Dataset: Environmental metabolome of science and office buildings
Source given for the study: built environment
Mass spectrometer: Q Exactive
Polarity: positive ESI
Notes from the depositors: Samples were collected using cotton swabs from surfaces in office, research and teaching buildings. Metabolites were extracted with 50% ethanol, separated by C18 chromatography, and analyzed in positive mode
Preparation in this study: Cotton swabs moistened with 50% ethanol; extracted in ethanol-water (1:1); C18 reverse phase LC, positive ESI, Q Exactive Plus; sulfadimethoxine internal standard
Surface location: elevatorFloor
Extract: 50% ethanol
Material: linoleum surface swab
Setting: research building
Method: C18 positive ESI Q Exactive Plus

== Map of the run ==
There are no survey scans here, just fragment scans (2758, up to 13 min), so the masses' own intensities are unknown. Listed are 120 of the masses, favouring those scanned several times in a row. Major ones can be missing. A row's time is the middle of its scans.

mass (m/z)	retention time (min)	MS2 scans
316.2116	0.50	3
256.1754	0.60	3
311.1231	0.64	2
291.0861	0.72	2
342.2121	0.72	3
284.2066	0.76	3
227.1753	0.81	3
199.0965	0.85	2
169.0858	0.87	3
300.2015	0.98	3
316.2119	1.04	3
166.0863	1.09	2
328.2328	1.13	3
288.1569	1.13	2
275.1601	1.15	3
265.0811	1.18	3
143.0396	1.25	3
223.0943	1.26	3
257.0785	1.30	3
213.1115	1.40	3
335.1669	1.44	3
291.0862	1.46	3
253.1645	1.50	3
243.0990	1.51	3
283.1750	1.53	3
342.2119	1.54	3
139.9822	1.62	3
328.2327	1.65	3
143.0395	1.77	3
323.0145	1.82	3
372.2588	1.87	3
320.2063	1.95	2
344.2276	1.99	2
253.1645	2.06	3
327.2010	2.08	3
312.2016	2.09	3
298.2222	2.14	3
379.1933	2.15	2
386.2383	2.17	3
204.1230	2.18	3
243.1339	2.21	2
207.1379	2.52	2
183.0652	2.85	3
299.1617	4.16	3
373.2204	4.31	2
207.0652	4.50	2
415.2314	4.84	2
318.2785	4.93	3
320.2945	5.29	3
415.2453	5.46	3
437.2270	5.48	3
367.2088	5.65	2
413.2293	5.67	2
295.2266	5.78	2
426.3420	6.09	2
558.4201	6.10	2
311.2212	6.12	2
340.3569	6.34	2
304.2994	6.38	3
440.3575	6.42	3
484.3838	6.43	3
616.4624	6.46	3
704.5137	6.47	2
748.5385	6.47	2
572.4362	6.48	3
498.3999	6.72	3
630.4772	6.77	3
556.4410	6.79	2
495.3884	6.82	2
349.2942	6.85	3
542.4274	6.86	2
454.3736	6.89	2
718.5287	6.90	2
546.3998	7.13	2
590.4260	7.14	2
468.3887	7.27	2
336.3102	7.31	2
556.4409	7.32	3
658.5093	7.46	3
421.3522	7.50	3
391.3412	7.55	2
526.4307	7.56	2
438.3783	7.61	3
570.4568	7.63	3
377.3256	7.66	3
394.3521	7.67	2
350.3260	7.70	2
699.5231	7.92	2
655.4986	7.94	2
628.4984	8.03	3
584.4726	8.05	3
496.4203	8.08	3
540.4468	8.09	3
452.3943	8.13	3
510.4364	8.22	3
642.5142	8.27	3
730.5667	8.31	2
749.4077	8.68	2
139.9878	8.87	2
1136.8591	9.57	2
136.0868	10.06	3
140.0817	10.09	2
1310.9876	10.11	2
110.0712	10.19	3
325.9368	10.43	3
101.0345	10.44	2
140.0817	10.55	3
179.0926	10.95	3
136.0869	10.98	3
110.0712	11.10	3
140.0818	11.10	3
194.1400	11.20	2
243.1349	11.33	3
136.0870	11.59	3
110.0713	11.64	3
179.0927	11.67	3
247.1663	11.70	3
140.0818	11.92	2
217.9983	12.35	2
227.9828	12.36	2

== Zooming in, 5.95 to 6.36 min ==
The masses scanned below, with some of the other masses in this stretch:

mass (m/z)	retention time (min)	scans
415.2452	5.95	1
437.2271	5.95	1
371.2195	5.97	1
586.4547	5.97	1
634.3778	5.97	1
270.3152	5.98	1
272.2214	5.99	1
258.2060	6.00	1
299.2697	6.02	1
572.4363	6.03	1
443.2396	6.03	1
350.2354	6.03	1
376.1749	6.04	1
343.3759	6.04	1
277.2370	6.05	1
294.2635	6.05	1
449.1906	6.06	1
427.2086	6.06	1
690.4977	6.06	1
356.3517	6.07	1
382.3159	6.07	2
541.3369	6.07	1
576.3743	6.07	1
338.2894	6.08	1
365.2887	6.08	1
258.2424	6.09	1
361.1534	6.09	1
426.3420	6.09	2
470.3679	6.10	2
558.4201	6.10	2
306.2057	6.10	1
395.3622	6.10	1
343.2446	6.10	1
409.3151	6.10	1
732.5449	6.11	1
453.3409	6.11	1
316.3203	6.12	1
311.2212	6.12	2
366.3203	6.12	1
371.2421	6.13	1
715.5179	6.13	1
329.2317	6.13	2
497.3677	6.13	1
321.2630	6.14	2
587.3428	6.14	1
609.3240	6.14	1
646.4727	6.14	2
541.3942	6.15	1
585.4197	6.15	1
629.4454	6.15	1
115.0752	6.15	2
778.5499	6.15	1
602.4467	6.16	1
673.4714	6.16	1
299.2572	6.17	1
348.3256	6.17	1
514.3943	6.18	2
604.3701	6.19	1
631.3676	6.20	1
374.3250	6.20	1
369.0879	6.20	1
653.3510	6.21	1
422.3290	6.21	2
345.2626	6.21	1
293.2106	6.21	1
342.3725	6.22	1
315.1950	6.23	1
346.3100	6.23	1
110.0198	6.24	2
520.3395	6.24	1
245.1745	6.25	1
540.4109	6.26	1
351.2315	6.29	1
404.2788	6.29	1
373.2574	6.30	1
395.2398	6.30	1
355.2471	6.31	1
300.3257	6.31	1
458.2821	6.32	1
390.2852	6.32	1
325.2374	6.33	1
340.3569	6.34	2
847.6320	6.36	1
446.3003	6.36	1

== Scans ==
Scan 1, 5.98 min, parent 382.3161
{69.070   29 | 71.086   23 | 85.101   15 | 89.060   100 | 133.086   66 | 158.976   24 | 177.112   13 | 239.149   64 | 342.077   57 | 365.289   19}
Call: Ion C19H44NO6+, likely [M+NH4]+ of C19H40O6; structure open. Estimated probability 0.93. Class: Organooxygen compounds.
Assigned peaks:
- m/z 69.070 C5H9+
- m/z 71.086 C5H11+
- m/z 85.101 C6H13+
- m/z 89.060 C4H9O2+
- m/z 177.112 C8H17O4+
- m/z 239.149 C10H23O6+
- m/z 365.289 C19H41O6+
Candidates for C19H40O6 [M+NH4]+, with the chance of each:
- CCCCCCCC(C)OCCOCCOCCOCCOCCO: 0.17
- 3,6,9,12,15-Pentaoxatetracosan-1-ol, CCCCCCCCCOCCOCCOCCOCCOCCO: 0.06
- CCCCCCC(CC)OCCOCCOCCOCCOCCO: 0.05
- none of these: 0.72

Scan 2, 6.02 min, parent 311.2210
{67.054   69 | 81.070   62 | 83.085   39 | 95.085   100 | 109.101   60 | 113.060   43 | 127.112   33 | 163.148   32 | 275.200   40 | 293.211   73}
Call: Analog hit: FA 18:2;O | [M+H]+ | delta +13.9793 | +O -H2. 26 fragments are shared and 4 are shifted. Ion C18H31O4+, neutral C18H30O4. The link is tentative.
Assigned peaks:
- m/z 67.054 C5H7+
- m/z 81.070 C6H9+
- m/z 83.085 C6H11+
- m/z 95.085 C7H11+
- m/z 109.101 C8H13+
- m/z 113.060 C6H9O2+
- m/z 163.148 C12H19+
- m/z 275.200 C18H27O2+
- m/z 293.211 C18H29O3+

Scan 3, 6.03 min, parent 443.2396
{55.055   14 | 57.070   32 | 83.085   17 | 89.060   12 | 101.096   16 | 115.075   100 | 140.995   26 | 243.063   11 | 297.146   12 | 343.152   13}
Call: Ion formula probably C24H36NaO6+. This spectrum alone may not be enough to confirm it. Estimated probability 0.72.
Assigned peaks:
- m/z 55.055 C4H7+
- m/z 57.070 C4H9+
- m/z 83.085 C6H11+
- m/z 101.096 C6H13O+
- m/z 115.075 C6H11O2+
- m/z 243.063 C12H12NaO4+
- m/z 297.146 C17H22NaO3+
- m/z 343.152 C18H24NaO5+

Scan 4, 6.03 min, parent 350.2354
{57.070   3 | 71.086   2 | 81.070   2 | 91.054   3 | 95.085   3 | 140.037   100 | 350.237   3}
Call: Likely 2-[methyl(tetradecanoyl)amino]ethanesulfonic acid, CCCCCCCCCCCCCC(=O)N(C)CCS(=O)(=O)O or a close isomer (C17H35NO4S, [M+H]+). Estimated probability 0.71. Class: Fatty Acyls.
Assigned peaks:
- m/z 140.037 C3H10NO3S+
- m/z 350.237 C17H36NO4S+ (precursor)

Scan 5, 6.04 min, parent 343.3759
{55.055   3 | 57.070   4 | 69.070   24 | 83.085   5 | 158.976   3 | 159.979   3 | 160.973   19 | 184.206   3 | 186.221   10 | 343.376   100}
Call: Fragments with one fitting formula: 83.085 C6H11+, 69.070 C5H9+, 57.070 C4H9+, 55.055 C4H7+.

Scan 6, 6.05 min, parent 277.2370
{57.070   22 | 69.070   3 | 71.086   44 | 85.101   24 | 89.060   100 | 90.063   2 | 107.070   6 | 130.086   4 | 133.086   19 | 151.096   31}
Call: Ion formula C15H33O4+; adduct and structure open. Estimated probability 1.00. Class: Organooxygen compounds.
Assigned peaks:
- m/z 57.070 C4H9+
- m/z 71.086 C5H11+
- m/z 85.101 C6H13+
- m/z 107.070 C4H11O3+
- m/z 151.096 C6H15O4+

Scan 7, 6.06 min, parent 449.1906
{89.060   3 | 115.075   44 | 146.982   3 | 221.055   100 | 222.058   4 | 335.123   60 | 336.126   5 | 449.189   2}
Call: Ion C18H35NaO9P+, likely [M+Na]+ of C18H35O9P; structure open. Estimated probability 0.70.
Assigned peaks:
- m/z 115.075 C6H11O2+
- m/z 221.055 C6H15NaO5P+
- m/z 335.123 C12H25NaO7P+
- m/z 449.189 C18H35NaO9P+ (precursor)
Candidates for C18H35O9P [M+Na]+, with the chance of each:
- CCCCOCCOP(=O)(OCCOC(=O)CCC)OCCOC(=O)CCC (in silico): 0.13
- CCCCOCCOP(=O)(OCCOC(=O)C(C)C)OCCOC(=O)C(C)C (in silico): 0.06
- none of these: 0.81

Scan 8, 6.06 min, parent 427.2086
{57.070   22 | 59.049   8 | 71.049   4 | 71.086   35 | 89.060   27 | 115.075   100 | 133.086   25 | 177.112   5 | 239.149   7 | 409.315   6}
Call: Comes out with scan 7, and the two masses fit one molecule, C18H35O9P, as [M+Na]+ there and [M+H]+ here. Going by this scan only: Ion formula probably C20H36KO7+. Another ion of the same compound would help confirm this. Estimated probability 0.53.
Assigned peaks:
- m/z 57.070 C4H9+
- m/z 59.049 C3H7O+
- m/z 71.049 C4H7O+
- m/z 71.086 C5H11+
- m/z 89.060 C4H9O2+
- m/z 115.075 C6H11O2+
- m/z 177.112 C8H17O4+
- m/z 239.149 C10H23O6+

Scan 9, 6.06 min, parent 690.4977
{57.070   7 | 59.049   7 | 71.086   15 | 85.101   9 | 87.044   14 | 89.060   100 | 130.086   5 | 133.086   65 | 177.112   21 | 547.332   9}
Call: [M+NH4]+ of C33H68O13; best candidate, uncertain: CCCCCCCCCOCCOCCOCCOCCOCCOCCOCCOCCOCCOCCOCCOCCO. Estimated probability 0.53. Class: Organooxygen compounds.
Assigned peaks:
- m/z 57.070 C4H9+
- m/z 59.049 C3H7O+
- m/z 71.086 C5H11+
- m/z 85.101 C6H13+
- m/z 87.044 C4H7O2+
- m/z 89.060 C4H9O2+
- m/z 177.112 C8H17O4+
- m/z 547.332 C24H51O13+
Candidates for C33H68O13 [M+NH4]+, with the chance of each:
- CCCCCCCCCOCCOCCOCCOCCOCCOCCOCCOCCOCCOCCOCCOCCO: 0.53
- none of these: 0.47

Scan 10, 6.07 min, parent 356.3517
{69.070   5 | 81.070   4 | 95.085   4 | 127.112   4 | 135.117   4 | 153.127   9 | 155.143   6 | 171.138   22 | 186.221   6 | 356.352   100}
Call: Ion formula probably C22H46NO2+. This scan alone may not settle the call. Estimated probability 0.77.
Assigned peaks:
- m/z 69.070 C5H9+
- m/z 81.070 C6H9+
- m/z 95.085 C7H11+
- m/z 127.112 C8H15O+
- m/z 135.117 C10H15+
- m/z 153.127 C10H17O+
- m/z 155.143 C10H19O+
- m/z 171.138 C10H19O2+
- m/z 186.221 C12H28N+
- m/z 356.352 C22H46NO2+ (precursor)

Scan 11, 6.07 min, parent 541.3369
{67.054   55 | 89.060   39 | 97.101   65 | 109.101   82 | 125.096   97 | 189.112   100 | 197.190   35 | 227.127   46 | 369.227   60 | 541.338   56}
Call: Ion formula probably C29H49O9+. This scan alone may not settle the call. Estimated probability 0.76.
Assigned peaks:
- m/z 67.054 C5H7+
- m/z 89.060 C4H9O2+
- m/z 97.101 C7H13+
- m/z 109.101 C8H13+
- m/z 125.096 C8H13O+
- m/z 189.112 C9H17O4+
- m/z 197.190 C13H25O+
- m/z 227.127 C12H19O4+
- m/z 369.227 C20H33O6+
- m/z 541.338 C29H49O9+ (precursor)

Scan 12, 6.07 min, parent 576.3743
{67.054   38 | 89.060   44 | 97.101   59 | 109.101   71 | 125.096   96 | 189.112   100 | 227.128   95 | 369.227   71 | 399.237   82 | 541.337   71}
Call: Ion formula probably C29H54NO10+.
Assigned peaks:
- m/z 67.054 C5H7+
- m/z 89.060 C4H9O2+
- m/z 97.101 C7H13+
- m/z 109.101 C8H13+
- m/z 125.096 C8H13O+
- m/z 189.112 C9H17O4+
- m/z 227.128 C12H19O4+
- m/z 369.227 C20H33O6+
- m/z 399.237 C21H35O7+
- m/z 541.337 C29H49O9+

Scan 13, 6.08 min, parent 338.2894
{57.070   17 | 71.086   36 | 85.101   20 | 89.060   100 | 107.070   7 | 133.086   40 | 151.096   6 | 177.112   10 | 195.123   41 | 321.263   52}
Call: Ion C17H40NO5+, likely [M+NH4]+ of C17H36O5; structure open. Estimated probability 1.00.
Assigned peaks:
- m/z 57.070 C4H9+
- m/z 71.086 C5H11+
- m/z 85.101 C6H13+
- m/z 107.070 C4H11O3+
- m/z 151.096 C6H15O4+
- m/z 195.123 C8H19O5+
- m/z 321.263 C17H37O5+
Candidates for C17H36O5 [M+NH4]+, with the chance of each:
- 2-[2-[2-(2-nonoxyethoxy)ethoxy]ethoxy]ethanol, CCCCCCCCCOCCOCCOCCOCCO: 0.29
- 2-[2-[2-[2-(7-methyloctoxy)ethoxy]ethoxy]ethoxy]ethanol, CC(C)CCCCCCOCCOCCOCCOCCO: 0.18
- 2-[2-[2-[2-(6-methyloctoxy)ethoxy]ethoxy]ethoxy]ethanol, CCC(C)CCCCCOCCOCCOCCOCCO: 0.09
- none of these: 0.44

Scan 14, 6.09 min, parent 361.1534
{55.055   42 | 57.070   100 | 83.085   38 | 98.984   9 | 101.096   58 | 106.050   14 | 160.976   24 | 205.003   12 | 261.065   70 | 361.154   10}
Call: Tentative formulas, best first: C14H25N4O5S+, score 0.14. Fragments with one fitting formula: 106.050 C3H8NO3+, 101.096 C6H13O+, 83.085 C6H11+, 57.070 C4H9+, 55.055 C4H7+.

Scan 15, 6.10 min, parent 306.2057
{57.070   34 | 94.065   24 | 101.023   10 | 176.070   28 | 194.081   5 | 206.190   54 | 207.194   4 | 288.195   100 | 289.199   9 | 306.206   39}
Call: Ion C18H28NO3+, likely [M+H]+ of C18H27NO3; structure open. Estimated probability 0.99.
Assigned peaks:
- m/z 57.070 C4H9+
- m/z 94.065 C6H8N+
- m/z 101.023 C4H5O3+
- m/z 176.070 C10H10NO2+
- m/z 194.081 C10H12NO3+
- m/z 206.190 C14H24N+
- m/z 288.195 C18H26NO2+
- m/z 306.206 C18H28NO3+ (precursor)
Candidates for C18H27NO3 [M+H]+, with the chance of each:
- CCCCCCCCc1ccc(NC(=O)CCC(=O)O)cc1 (in silico): 0.19
- 4-(3,5-ditert-butylanilino)-4-oxobutanoic acid, CC(C)(C)c1cc(NC(=O)CCC(=O)O)cc(C(C)(C)C)c1: 0.04
- none of these: 0.77

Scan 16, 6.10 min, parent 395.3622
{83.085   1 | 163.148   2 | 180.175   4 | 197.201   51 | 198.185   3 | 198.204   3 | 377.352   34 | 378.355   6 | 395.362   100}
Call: Ion formula probably C24H47N2O2+. Estimated probability 0.78.
Assigned peaks:
- m/z 180.175 C12H22N+
- m/z 197.201 C12H25N2+
- m/z 198.185 C12H24NO+
- m/z 377.352 C24H45N2O+
- m/z 395.362 C24H47N2O2+ (precursor)

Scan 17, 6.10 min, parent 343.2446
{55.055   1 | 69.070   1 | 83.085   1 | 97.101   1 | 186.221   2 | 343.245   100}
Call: Appears at about the same time as scan 13, and the two masses fit one molecule, C17H36O5, as [M+NH4]+ there and [M+Na]+ here. The ion is then C17H36NaO5+.
Assigned peaks:
- m/z 55.055 C4H7+
- m/z 69.070 C5H9+
- m/z 83.085 C6H11+
- m/z 97.101 C7H13+
- m/z 343.245 C17H36NaO5+ (precursor)

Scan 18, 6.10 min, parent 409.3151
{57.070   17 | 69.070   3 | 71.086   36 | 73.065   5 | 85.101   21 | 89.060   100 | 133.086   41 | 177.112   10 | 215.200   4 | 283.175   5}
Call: Ion C21H45O7+, likely [M+H]+ of C21H44O7; structure open. Estimated probability 0.96. Class: Organooxygen compounds.
Assigned peaks:
- m/z 57.070 C4H9+
- m/z 71.086 C5H11+
- m/z 73.065 C4H9O+
- m/z 85.101 C6H13+
- m/z 89.060 C4H9O2+
- m/z 177.112 C8H17O4+
- m/z 215.200 C13H27O2+
- m/z 283.175 C12H27O7+
Candidates for C21H44O7 [M+H]+, with the chance of each:
- CCCCCCCCCOCCOCCOCCOCCOCCOCCO: 0.49
- none of these: 0.51

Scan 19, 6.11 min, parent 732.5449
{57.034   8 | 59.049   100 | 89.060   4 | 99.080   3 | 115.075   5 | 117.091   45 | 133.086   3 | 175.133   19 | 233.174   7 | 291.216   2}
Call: Best structure, with high confidence: PPG (12), CC(O)COC(C)COC(C)COC(C)COC(C)COC(C)COC(C)COC(C)COC(C)COC(C)COC(C)COC(C)CO (C36H74O13, [M+NH4]+). Estimated probability 0.95.
Assigned peaks:
- m/z 57.034 C3H5O+
- m/z 59.049 C3H7O+
- m/z 89.060 C4H9O2+ (*COC(C)CO)
- m/z 115.075 C6H11O2+
- m/z 117.091 C6H13O2+
- m/z 175.133 C9H19O3+
- m/z 233.174 C12H25O4+
Candidates for C36H74O13 [M+NH4]+, with the chance of each:
- PPG (12), CC(O)COC(C)COC(C)COC(C)COC(C)COC(C)COC(C)COC(C)COC(C)COC(C)COC(C)COC(C)CO: 0.95
- none of these: 0.05

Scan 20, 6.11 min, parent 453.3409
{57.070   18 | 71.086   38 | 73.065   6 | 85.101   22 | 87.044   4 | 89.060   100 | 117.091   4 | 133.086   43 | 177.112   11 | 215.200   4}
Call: [M+H]+ of C23H48O8; best candidate, uncertain: CCCCCCCCCOCCOCCOCCOCCOCCOCCOCCO. Estimated probability 0.55.
Assigned peaks:
- m/z 57.070 C4H9+
- m/z 71.086 C5H11+
- m/z 73.065 C4H9O+
- m/z 85.101 C6H13+
- m/z 89.060 C4H9O2+
- m/z 177.112 C8H17O4+
Candidates for C23H48O8 [M+H]+, with the chance of each:
- CCCCCCCCCOCCOCCOCCOCCOCCOCCOCCO: 0.55
- CC(C)CCCCCCOCCOCCOCCOCCOCCOCCOCCO (in silico): 0.03
- none of these: 0.42

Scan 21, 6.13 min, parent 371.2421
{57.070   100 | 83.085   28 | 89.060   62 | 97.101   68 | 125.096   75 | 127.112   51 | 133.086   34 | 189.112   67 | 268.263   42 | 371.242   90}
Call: Ion formula probably C20H35O6+. Estimated probability 0.88.
Assigned peaks:
- m/z 57.070 C4H9+
- m/z 83.085 C6H11+
- m/z 89.060 C4H9O2+
- m/z 97.101 C7H13+
- m/z 125.096 C8H13O+
- m/z 127.112 C8H15O+
- m/z 189.112 C9H17O4+
- m/z 371.242 C20H35O6+ (precursor)

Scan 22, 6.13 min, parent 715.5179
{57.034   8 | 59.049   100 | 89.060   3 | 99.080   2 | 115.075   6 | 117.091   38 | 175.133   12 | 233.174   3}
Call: Comes out with scan 19, and together they fit one molecule, C36H74O13, as [M+NH4]+ there and [M+H]+ here. Likely PPG (12), CC(O)COC(C)COC(C)COC(C)COC(C)COC(C)COC(C)COC(C)COC(C)COC(C)COC(C)COC(C)CO or a close isomer (C36H74O13, [M+H]+). Estimated probability 0.89. Class: Organooxygen compounds.
Assigned peaks:
- m/z 57.034 C3H5O+
- m/z 59.049 C3H7O+
- m/z 115.075 C6H11O2+
- m/z 117.091 C6H13O2+
- m/z 175.133 C9H19O3+
Candidates for C36H74O13 [M+H]+, with the chance of each:
- PPG (12), CC(O)COC(C)COC(C)COC(C)COC(C)COC(C)COC(C)COC(C)COC(C)COC(C)COC(C)COC(C)CO: 0.43
- none of these: 0.57

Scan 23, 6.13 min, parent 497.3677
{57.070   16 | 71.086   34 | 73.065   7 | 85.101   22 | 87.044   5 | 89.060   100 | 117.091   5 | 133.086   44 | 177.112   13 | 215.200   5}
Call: Ion formula C25H53O9+; adduct and structure open. Estimated probability 0.99.
Assigned peaks:
- m/z 57.070 C4H9+
- m/z 71.086 C5H11+
- m/z 73.065 C4H9O+
- m/z 85.101 C6H13+
- m/z 87.044 C4H7O2+
- m/z 89.060 C4H9O2+
- m/z 117.091 C6H13O2+
- m/z 177.112 C8H17O4+
- m/z 215.200 C13H27O2+

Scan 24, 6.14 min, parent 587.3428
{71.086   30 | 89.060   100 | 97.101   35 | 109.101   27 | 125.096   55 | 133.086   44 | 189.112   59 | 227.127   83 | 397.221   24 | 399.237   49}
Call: Ion formula probably C30H51O11+. Estimated probability 0.62.
Assigned peaks:
- m/z 71.086 C5H11+
- m/z 89.060 C4H9O2+
- m/z 97.101 C7H13+
- m/z 109.101 C8H13+
- m/z 125.096 C8H13O+
- m/z 189.112 C9H17O4+
- m/z 227.127 C12H19O4+
- m/z 397.221 C21H33O7+
- m/z 399.237 C21H35O7+

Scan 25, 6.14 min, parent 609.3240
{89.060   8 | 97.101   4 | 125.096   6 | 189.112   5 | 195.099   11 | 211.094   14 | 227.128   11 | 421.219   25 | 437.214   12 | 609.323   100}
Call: Ion formula probably C30H50NaO11+.
Assigned peaks:
- m/z 89.060 C4H9O2+
- m/z 97.101 C7H13+
- m/z 125.096 C8H13O+
- m/z 189.112 C9H17O4+
- m/z 195.099 C9H16NaO3+
- m/z 211.094 C9H16NaO4+
- m/z 227.128 C12H19O4+
- m/z 421.219 C21H34NaO7+
- m/z 437.214 C21H34NaO8+
- m/z 609.323 C30H50NaO11+ (precursor)

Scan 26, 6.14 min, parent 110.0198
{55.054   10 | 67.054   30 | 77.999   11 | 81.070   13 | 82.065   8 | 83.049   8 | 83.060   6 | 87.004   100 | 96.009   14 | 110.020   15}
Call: Unassigned.

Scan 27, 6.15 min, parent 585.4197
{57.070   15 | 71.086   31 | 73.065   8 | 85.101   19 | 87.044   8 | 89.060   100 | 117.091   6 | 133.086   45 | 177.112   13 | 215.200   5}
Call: Ion formula C29H61O11+; adduct and structure open. Estimated probability 0.99.
Assigned peaks:
- m/z 57.070 C4H9+
- m/z 71.086 C5H11+
- m/z 73.065 C4H9O+
- m/z 85.101 C6H13+
- m/z 87.044 C4H7O2+
- m/z 89.060 C4H9O2+
- m/z 117.091 C6H13O2+
- m/z 177.112 C8H17O4+
- m/z 215.200 C13H27O2+

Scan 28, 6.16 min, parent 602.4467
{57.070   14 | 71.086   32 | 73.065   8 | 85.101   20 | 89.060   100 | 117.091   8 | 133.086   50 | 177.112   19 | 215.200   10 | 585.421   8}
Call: [M+NH4]+ of C29H60O11; best candidate, uncertain: CCCCCCCCCOCCOCCOCCOCCOCCOCCOCCOCCOCCOCCO. Estimated probability 0.60. Class: Organooxygen compounds.
Assigned peaks:
- m/z 57.070 C4H9+
- m/z 71.086 C5H11+
- m/z 73.065 C4H9O+
- m/z 85.101 C6H13+
- m/z 89.060 C4H9O2+
- m/z 117.091 C6H13O2+
- m/z 177.112 C8H17O4+
- m/z 215.200 C13H27O2+
- m/z 585.421 C29H61O11+
Candidates for C29H60O11 [M+NH4]+, with the chance of each:
- CCCCCCCCCOCCOCCOCCOCCOCCOCCOCCOCCOCCOCCO: 0.60
- none of these: 0.40

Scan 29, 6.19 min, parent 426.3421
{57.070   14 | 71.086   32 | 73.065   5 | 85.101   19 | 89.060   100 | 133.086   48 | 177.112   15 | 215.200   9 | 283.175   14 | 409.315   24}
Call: Appears at about the same time as scan 18, and together they fit one molecule, C21H44O7, as [M+H]+ there and [M+NH4]+ here. [M+NH4]+ of C21H44O7; a weak lead is CCCCCCCCCOCCOCCOCCOCCOCCOCCO or something close to it. Estimated probability 0.51. Class: Organooxygen compounds.
Assigned peaks:
- m/z 57.070 C4H9+
- m/z 71.086 C5H11+
- m/z 73.065 C4H9O+
- m/z 85.101 C6H13+
- m/z 89.060 C4H9O2+
- m/z 177.112 C8H17O4+
- m/z 215.200 C13H27O2+
- m/z 283.175 C12H27O7+
- m/z 409.315 C21H45O7+
Candidates for C21H44O7 [M+NH4]+, with the chance of each:
- CCCCCCCCCOCCOCCOCCOCCOCCOCCO: 0.37
- CC(C)CCCCCCOCCOCCOCCOCCOCCOCCO (in silico): 0.04
- none of these: 0.59

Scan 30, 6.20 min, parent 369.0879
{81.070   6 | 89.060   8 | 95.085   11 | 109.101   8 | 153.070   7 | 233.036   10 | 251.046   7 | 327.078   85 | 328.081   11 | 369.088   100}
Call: Tentative formulas, best first: C20H18O5P+, score 0.86. If right, neutral C20H17O5P, [M+H]+. Under C20H18O5P+: assigned ions: 327.078 C18H16O4P+, 251.046 C12H12O4P+, 233.036 C12H10O3P+, 153.070 C12H9+, 95.085 C7H11+, 81.070 C6H9+. Neutral losses: C2H2O to 327.078.

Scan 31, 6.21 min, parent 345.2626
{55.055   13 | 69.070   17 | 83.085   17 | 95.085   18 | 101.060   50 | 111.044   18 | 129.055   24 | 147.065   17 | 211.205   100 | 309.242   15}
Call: Ion C19H37O5+, likely [M+H]+ of C19H36O5; structure open. Estimated probability 0.95.
Assigned peaks:
- m/z 55.055 C4H7+
- m/z 69.070 C5H9+
- m/z 83.085 C6H11+
- m/z 95.085 C7H11+
- m/z 101.060 C5H9O2+
- m/z 111.044 C6H7O2+
- m/z 129.055 C6H9O3+
- m/z 147.065 C6H11O4+
- m/z 211.205 C14H27O+
- m/z 309.242 C19H33O3+

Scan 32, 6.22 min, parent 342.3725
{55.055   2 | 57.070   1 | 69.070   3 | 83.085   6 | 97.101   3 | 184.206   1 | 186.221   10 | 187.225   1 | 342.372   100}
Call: Ion formula C22H48NO+; adduct and structure open. Estimated probability 0.99.
Assigned peaks:
- m/z 55.055 C4H7+
- m/z 57.070 C4H9+
- m/z 69.070 C5H9+
- m/z 83.085 C6H11+
- m/z 97.101 C7H13+
- m/z 184.206 C12H26N+
- m/z 186.221 C12H28N+
- m/z 342.372 C22H48NO+ (precursor)

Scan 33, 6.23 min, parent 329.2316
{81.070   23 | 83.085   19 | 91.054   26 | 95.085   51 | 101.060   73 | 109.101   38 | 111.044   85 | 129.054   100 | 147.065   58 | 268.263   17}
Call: Ion formula C18H33O5+; adduct and structure open. Estimated probability 0.98.
Assigned peaks:
- m/z 81.070 C6H9+
- m/z 83.085 C6H11+
- m/z 91.054 C7H7+
- m/z 95.085 C7H11+
- m/z 101.060 C5H9O2+
- m/z 109.101 C8H13+
- m/z 111.044 C6H7O2+
- m/z 129.054 C6H9O3+
- m/z 147.065 C6H11O4+

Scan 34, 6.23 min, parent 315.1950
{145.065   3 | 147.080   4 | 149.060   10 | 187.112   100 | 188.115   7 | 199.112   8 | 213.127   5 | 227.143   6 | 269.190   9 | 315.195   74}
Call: [M+H]+, C20H26O3, CC(C)c1ccc2c(c1)C(=O)CC1C(C)(C(=O)O)CCCC21C, 1,4a-dimethyl-9-oxo-7-propan-2-yl-3,4,10,10a-tetrahydro-2H-phenanthrene-1-carboxylic acid [level 2] Stereochemistry is not determined.
Assigned peaks:
- m/z 145.065 C10H9O+
- m/z 147.080 C10H11O+
- m/z 187.112 C13H15O+
- m/z 199.112 C14H15O+
- m/z 213.127 C15H17O+
- m/z 227.143 C16H19O+
- m/z 269.190 C19H25O+
- m/z 315.195 C20H27O3+ (precursor)

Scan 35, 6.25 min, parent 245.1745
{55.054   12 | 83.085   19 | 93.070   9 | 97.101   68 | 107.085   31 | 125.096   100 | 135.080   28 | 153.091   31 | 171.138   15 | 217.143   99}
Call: [M+H]+, C13H24O4, CCOC(=O)CCCCCCCC(=O)OCC, Diethyl azelate [level 2].
Assigned peaks:
- m/z 83.085 C6H11+
- m/z 93.070 C7H9+
- m/z 97.101 C7H13+
- m/z 107.085 C8H11+
- m/z 125.096 C8H13O+
- m/z 171.138 C10H19O2+ (*CCCCCCCC(=O)OCC)
- m/z 217.143 C11H21O4+

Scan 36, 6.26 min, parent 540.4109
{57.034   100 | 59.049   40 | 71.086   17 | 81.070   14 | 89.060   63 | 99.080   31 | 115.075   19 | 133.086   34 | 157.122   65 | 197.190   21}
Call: Ion formula C27H58NO9+; adduct and structure open. Another ion of the same compound would help confirm this. Estimated probability 0.92.
Assigned peaks:
- m/z 57.034 C3H5O+
- m/z 59.049 C3H7O+
- m/z 71.086 C5H11+
- m/z 81.070 C6H9+
- m/z 89.060 C4H9O2+
- m/z 99.080 C6H11O+
- m/z 115.075 C6H11O2+
- m/z 157.122 C9H17O2+
- m/z 197.190 C13H25O+

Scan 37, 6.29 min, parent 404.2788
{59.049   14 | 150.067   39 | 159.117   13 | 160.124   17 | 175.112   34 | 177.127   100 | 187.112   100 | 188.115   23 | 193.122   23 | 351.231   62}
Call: Ion C24H38NO4+, likely [M+NH4]+ of C24H34O4; structure open. Estimated probability 0.98.
Assigned peaks:
- m/z 59.049 C3H7O+
- m/z 150.067 C9H10O2+•
- m/z 159.117 C12H15+
- m/z 160.124 C12H16+•
- m/z 175.112 C12H15O+
- m/z 177.127 C12H17O+
- m/z 187.112 C13H15O+
- m/z 193.122 C12H17O2+
- m/z 351.231 C24H31O2+

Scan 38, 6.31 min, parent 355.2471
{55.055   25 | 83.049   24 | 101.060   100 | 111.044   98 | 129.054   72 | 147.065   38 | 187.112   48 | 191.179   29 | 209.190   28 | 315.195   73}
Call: Ion formula C20H35O5+; adduct and structure open. Estimated probability 0.98.
Assigned peaks:
- m/z 55.055 C4H7+
- m/z 83.049 C5H7O+
- m/z 101.060 C5H9O2+
- m/z 111.044 C6H7O2+
- m/z 129.054 C6H9O3+
- m/z 147.065 C6H11O4+
- m/z 187.112 C13H15O+
- m/z 191.179 C14H23+
- m/z 209.190 C14H25O+

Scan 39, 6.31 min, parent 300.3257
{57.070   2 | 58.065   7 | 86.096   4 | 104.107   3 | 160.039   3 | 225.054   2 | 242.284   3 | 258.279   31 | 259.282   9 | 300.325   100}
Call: Ion formula C19H42NO+; adduct and structure open. Estimated probability 0.97.
Assigned peaks:
- m/z 57.070 C4H9+
- m/z 58.065 C3H8N+
- m/z 86.096 C5H12N+
- m/z 104.107 C5H14NO+
- m/z 242.284 C16H36N+
- m/z 258.279 C16H36NO+
- m/z 300.325 C19H42NO+ (precursor)
Candidates for C19H42NO [M]+, with the chance of each:
- 2-hydroxypropyl-dimethyl-tetradecylazanium, CCCCCCCCCCCCCC[N+](C)(C)CC(C)O: 0.19
- none of these: 0.81

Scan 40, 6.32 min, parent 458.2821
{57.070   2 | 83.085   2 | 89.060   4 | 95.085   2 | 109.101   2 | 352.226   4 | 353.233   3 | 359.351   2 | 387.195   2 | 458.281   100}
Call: Fragments with one fitting formula: 109.101 C8H13+, 95.085 C7H11+, 89.060 C4H9O2+, 83.085 C6H11+, 57.070 C4H9+. Often a marker: 89.060 (polyethylene glycol unit); isomers are possible.

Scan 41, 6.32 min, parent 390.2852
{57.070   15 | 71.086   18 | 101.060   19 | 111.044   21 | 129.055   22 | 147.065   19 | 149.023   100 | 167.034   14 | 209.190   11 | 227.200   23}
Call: Ion C20H40NO6+, likely [M+NH4]+ of C20H36O6; structure open. Estimated probability 0.99. Class: Fatty Acyls.
Assigned peaks:
- m/z 57.070 C4H9+
- m/z 71.086 C5H11+
- m/z 101.060 C5H9O2+
- m/z 111.044 C6H7O2+
- m/z 129.055 C6H9O3+
- m/z 147.065 C6H11O4+
- m/z 149.023 C8H5O3+
- m/z 167.034 C8H7O4+
- m/z 209.190 C14H25O+
- m/z 227.200 C14H27O2+

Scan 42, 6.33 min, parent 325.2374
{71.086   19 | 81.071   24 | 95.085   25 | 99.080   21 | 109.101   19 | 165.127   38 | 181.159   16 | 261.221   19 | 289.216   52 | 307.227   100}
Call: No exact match. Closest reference: FA 18:2;O ([M+H]+ 297.2424), shifted by +27.9949 (+CO). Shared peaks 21, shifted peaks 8. Ion C19H33O4+, neutral C19H32O4. The link is tentative.
Assigned peaks:
- m/z 81.071 C6H9+
- m/z 95.085 C7H11+
- m/z 99.080 C6H11O+
- m/z 109.101 C8H13+
- m/z 165.127 C11H17O+
- m/z 181.159 C12H21O+
- m/z 261.221 C18H29O+
- m/z 289.216 C19H29O2+
- m/z 307.227 C19H31O3+

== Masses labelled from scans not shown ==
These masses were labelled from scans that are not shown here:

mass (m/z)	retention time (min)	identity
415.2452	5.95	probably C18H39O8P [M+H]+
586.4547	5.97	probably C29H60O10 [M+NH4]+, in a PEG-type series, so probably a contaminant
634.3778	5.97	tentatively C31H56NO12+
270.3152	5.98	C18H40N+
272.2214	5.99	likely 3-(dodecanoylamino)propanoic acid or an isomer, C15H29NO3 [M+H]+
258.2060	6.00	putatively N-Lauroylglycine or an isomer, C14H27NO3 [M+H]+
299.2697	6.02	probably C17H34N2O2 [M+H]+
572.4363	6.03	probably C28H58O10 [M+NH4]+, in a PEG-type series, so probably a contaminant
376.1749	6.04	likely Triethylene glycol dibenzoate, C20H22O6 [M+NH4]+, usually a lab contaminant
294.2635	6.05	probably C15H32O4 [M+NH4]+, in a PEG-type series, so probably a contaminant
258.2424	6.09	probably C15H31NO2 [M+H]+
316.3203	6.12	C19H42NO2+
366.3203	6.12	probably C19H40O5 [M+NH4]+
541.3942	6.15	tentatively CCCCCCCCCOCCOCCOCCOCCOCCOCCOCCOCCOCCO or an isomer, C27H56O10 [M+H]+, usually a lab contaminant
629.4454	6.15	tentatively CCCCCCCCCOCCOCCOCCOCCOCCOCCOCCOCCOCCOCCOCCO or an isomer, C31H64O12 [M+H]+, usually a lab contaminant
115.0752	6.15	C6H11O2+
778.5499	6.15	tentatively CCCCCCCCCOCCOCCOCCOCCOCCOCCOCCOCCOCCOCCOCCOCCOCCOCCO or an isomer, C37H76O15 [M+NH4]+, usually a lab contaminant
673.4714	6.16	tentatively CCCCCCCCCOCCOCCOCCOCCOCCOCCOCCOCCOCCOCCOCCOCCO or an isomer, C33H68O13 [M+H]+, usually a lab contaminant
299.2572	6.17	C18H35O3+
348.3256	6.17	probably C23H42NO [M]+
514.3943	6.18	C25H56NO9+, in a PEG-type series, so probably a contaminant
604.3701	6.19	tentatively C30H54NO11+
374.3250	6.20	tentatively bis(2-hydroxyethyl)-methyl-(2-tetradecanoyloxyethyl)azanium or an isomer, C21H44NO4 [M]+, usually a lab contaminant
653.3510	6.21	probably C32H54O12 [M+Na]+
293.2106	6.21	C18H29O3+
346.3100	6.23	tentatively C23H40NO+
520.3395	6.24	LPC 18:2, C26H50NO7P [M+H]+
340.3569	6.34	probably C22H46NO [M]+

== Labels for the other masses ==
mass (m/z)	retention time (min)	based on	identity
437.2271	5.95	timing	probably [M+Na]+ of the molecule that gives 415.2452 (C18H39O8P)
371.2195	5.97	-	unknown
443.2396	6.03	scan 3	tentatively C24H36NaO6+
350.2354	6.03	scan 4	likely 2-[methyl(tetradecanoyl)amino]ethanesulfonic acid or an isomer, C17H35NO4S [M+H]+
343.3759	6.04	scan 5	unknown
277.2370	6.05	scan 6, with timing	probably [M+H]+ of the molecule that gives 294.2635 (C15H32O4), in a PEG-type series, so probably a contaminant
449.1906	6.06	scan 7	probably C18H35O9P [M+Na]+
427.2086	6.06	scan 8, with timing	tentatively C20H36KO7+, though it may just be [M+H]+ of the molecule that gives 449.1906 (C18H35O9P)
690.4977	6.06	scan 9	tentatively CCCCCCCCCOCCOCCOCCOCCOCCOCCOCCOCCOCCOCCOCCOCCO, C33H68O13 [M+NH4]+, usually a lab contaminant
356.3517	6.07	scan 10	tentatively C22H46NO2+
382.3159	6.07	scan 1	probably C19H40O6 [M+NH4]+, in a PEG-type series, so probably a contaminant
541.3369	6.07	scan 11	tentatively C29H49O9+
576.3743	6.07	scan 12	tentatively C29H54NO10+
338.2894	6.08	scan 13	probably C17H36O5 [M+NH4]+, in a PEG-type series, so probably a contaminant
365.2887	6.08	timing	probably [M+H]+ of the molecule that gives 382.3159 (C19H40O6), in a PEG-type series, so probably a contaminant
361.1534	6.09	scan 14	unknown
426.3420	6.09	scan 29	tentatively CCCCCCCCCOCCOCCOCCOCCOCCOCCO or an isomer, C21H44O7 [M+NH4]+, usually a lab contaminant
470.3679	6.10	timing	probably [M+NH4]+ of the molecule that gives 453.3409 (tentatively CCCCCCCCCOCCOCCOCCOCCOCCOCCOCCO), usually a lab contaminant
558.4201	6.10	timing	probably [M+NH4]+ of the molecule that gives 541.3942 (tentatively CCCCCCCCCOCCOCCOCCOCCOCCOCCOCCOCCOCCO or an isomer), usually a lab contaminant
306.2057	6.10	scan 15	probably C18H27NO3 [M+H]+
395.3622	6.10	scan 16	tentatively C24H47N2O2+
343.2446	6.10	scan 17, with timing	probably [M+Na]+ of the molecule that gives 338.2894 (C17H36O5), in a PEG-type series, so probably a contaminant
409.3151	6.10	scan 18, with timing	probably [M+H]+ of the molecule that gives 426.3420 (tentatively CCCCCCCCCOCCOCCOCCOCCOCCOCCO or an isomer), usually a lab contaminant
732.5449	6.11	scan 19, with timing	probably [M+NH4]+ of the molecule that gives 715.5179 (likely PPG (12) or an isomer), usually a lab contaminant
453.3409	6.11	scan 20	tentatively CCCCCCCCCOCCOCCOCCOCCOCCOCCOCCO, C23H48O8 [M+H]+, usually a lab contaminant
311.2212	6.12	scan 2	probably C18H30O4 [M+H]+
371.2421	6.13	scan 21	tentatively C20H35O6+
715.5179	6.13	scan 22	likely PPG (12) or an isomer, C36H74O13 [M+H]+, usually a lab contaminant
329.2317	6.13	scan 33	C18H33O5+
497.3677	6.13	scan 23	C25H53O9+, in a PEG-type series, so probably a contaminant
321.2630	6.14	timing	probably [M+H]+ of the molecule that gives 338.2894 (C17H36O5), in a PEG-type series, so probably a contaminant
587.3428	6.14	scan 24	tentatively C30H51O11+
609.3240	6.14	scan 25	tentatively C30H50NaO11+
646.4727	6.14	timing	probably [M+NH4]+ of the molecule that gives 629.4454 (tentatively CCCCCCCCCOCCOCCOCCOCCOCCOCCOCCOCCOCCOCCOCCO or an isomer), usually a lab contaminant
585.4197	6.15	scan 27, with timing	probably [M+H]+ of the molecule that gives 602.4467 (tentatively CCCCCCCCCOCCOCCOCCOCCOCCOCCOCCOCCOCCOCCO), usually a lab contaminant
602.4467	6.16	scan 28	tentatively CCCCCCCCCOCCOCCOCCOCCOCCOCCOCCOCCOCCOCCO, C29H60O11 [M+NH4]+, usually a lab contaminant
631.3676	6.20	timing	probably [M+H]+ of the molecule that gives 653.3510 (C32H54O12)
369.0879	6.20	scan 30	unknown
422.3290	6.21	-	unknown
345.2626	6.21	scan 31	probably C19H36O5 [M+H]+
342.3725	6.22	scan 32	C22H48NO+
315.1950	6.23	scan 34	putatively 1,4a-dimethyl-9-oxo-7-propan-2-yl-3,4,10,10a-tetrahydro-2H-phenanthrene-1-carboxylic acid, C20H26O3 [M+H]+
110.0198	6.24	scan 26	unknown
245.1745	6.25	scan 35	putatively Diethyl azelate, C13H24O4 [M+H]+, usually a lab contaminant
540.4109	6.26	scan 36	probably C27H58NO9+
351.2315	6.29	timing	probably [M+H-2H2O]+ of the molecule that gives 404.2788 (C24H34O4)
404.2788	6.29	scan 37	probably C24H34O4 [M+NH4]+
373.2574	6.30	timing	probably [M+H]+ of the molecule that gives 390.2852 (C20H36O6)
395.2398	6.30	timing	probably [M+Na]+ of the molecule that gives 390.2852 (C20H36O6)
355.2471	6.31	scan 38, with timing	probably [M+H-H2O]+ of the molecule that gives 390.2852 (C20H36O6)
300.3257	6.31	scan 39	C19H42NO+
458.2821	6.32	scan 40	unknown
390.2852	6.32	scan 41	probably C20H36O6 [M+NH4]+
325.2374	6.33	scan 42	probably C19H32O4 [M+H]+
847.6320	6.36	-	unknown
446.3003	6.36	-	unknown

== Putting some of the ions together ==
- At 5.95 min, 2 masses probably come from one molecule, C18H39O8P: 415.2452 [M+H]+ and 437.2271 [M+Na]+.
- At 6.05 min, 2 masses probably come from one molecule, C15H32O4, in a PEG-type series, so probably a contaminant: 294.2635 [M+NH4]+ and 277.2370 [M+H]+.
- At 6.07 min, 2 masses probably come from one molecule, C19H40O6, in a PEG-type series, so probably a contaminant: 382.3159 [M+NH4]+ and 365.2887 [M+H]+.
- At 6.08 min, 3 masses probably come from one molecule, C17H36O5, in a PEG-type series, so probably a contaminant: 338.2894 [M+NH4]+, 321.2630 [M+H]+ and 343.2446 [M+Na]+.
- At 6.09 min, 2 masses probably come from one molecule, tentatively CCCCCCCCCOCCOCCOCCOCCOCCOCCO or an isomer (C21H44O7), usually a lab contaminant: 426.3420 [M+NH4]+ and 409.3151 [M+H]+.
- At 6.11 min, 2 masses probably come from one molecule, tentatively CCCCCCCCCOCCOCCOCCOCCOCCOCCOCCO (C23H48O8), usually a lab contaminant: 453.3409 [M+H]+ and 470.3679 [M+NH4]+.
- At 6.13 min, 2 masses probably come from one molecule, likely PPG (12) or an isomer (C36H74O13), usually a lab contaminant: 715.5179 [M+H]+ and 732.5449 [M+NH4]+.
- At 6.15 min, 2 masses probably come from one molecule, tentatively CCCCCCCCCOCCOCCOCCOCCOCCOCCOCCOCCOCCO or an isomer (C27H56O10), usually a lab contaminant: 541.3942 [M+H]+ and 558.4201 [M+NH4]+.
- At 6.15 min, 2 masses probably come from one molecule, tentatively CCCCCCCCCOCCOCCOCCOCCOCCOCCOCCOCCOCCOCCOCCO or an isomer (C31H64O12), usually a lab contaminant: 629.4454 [M+H]+ and 646.4727 [M+NH4]+.
- At 6.16 min, 2 masses probably come from one molecule, tentatively CCCCCCCCCOCCOCCOCCOCCOCCOCCOCCOCCOCCOCCO (C29H60O11), usually a lab contaminant: 602.4467 [M+NH4]+ and 585.4197 [M+H]+.
- At 6.21 min, 2 masses probably come from one molecule, C32H54O12: 653.3510 [M+Na]+ and 631.3676 [M+H]+.
- At 6.29 min, 2 masses probably come from one molecule, C24H34O4: 404.2788 [M+NH4]+ and 351.2315 [M+H-2H2O]+.
- At 6.32 min, 4 masses probably come from one molecule, C20H36O6: 390.2852 [M+NH4]+, 373.2574 [M+H]+, 395.2398 [M+Na]+ and 355.2471 [M+H-H2O]+.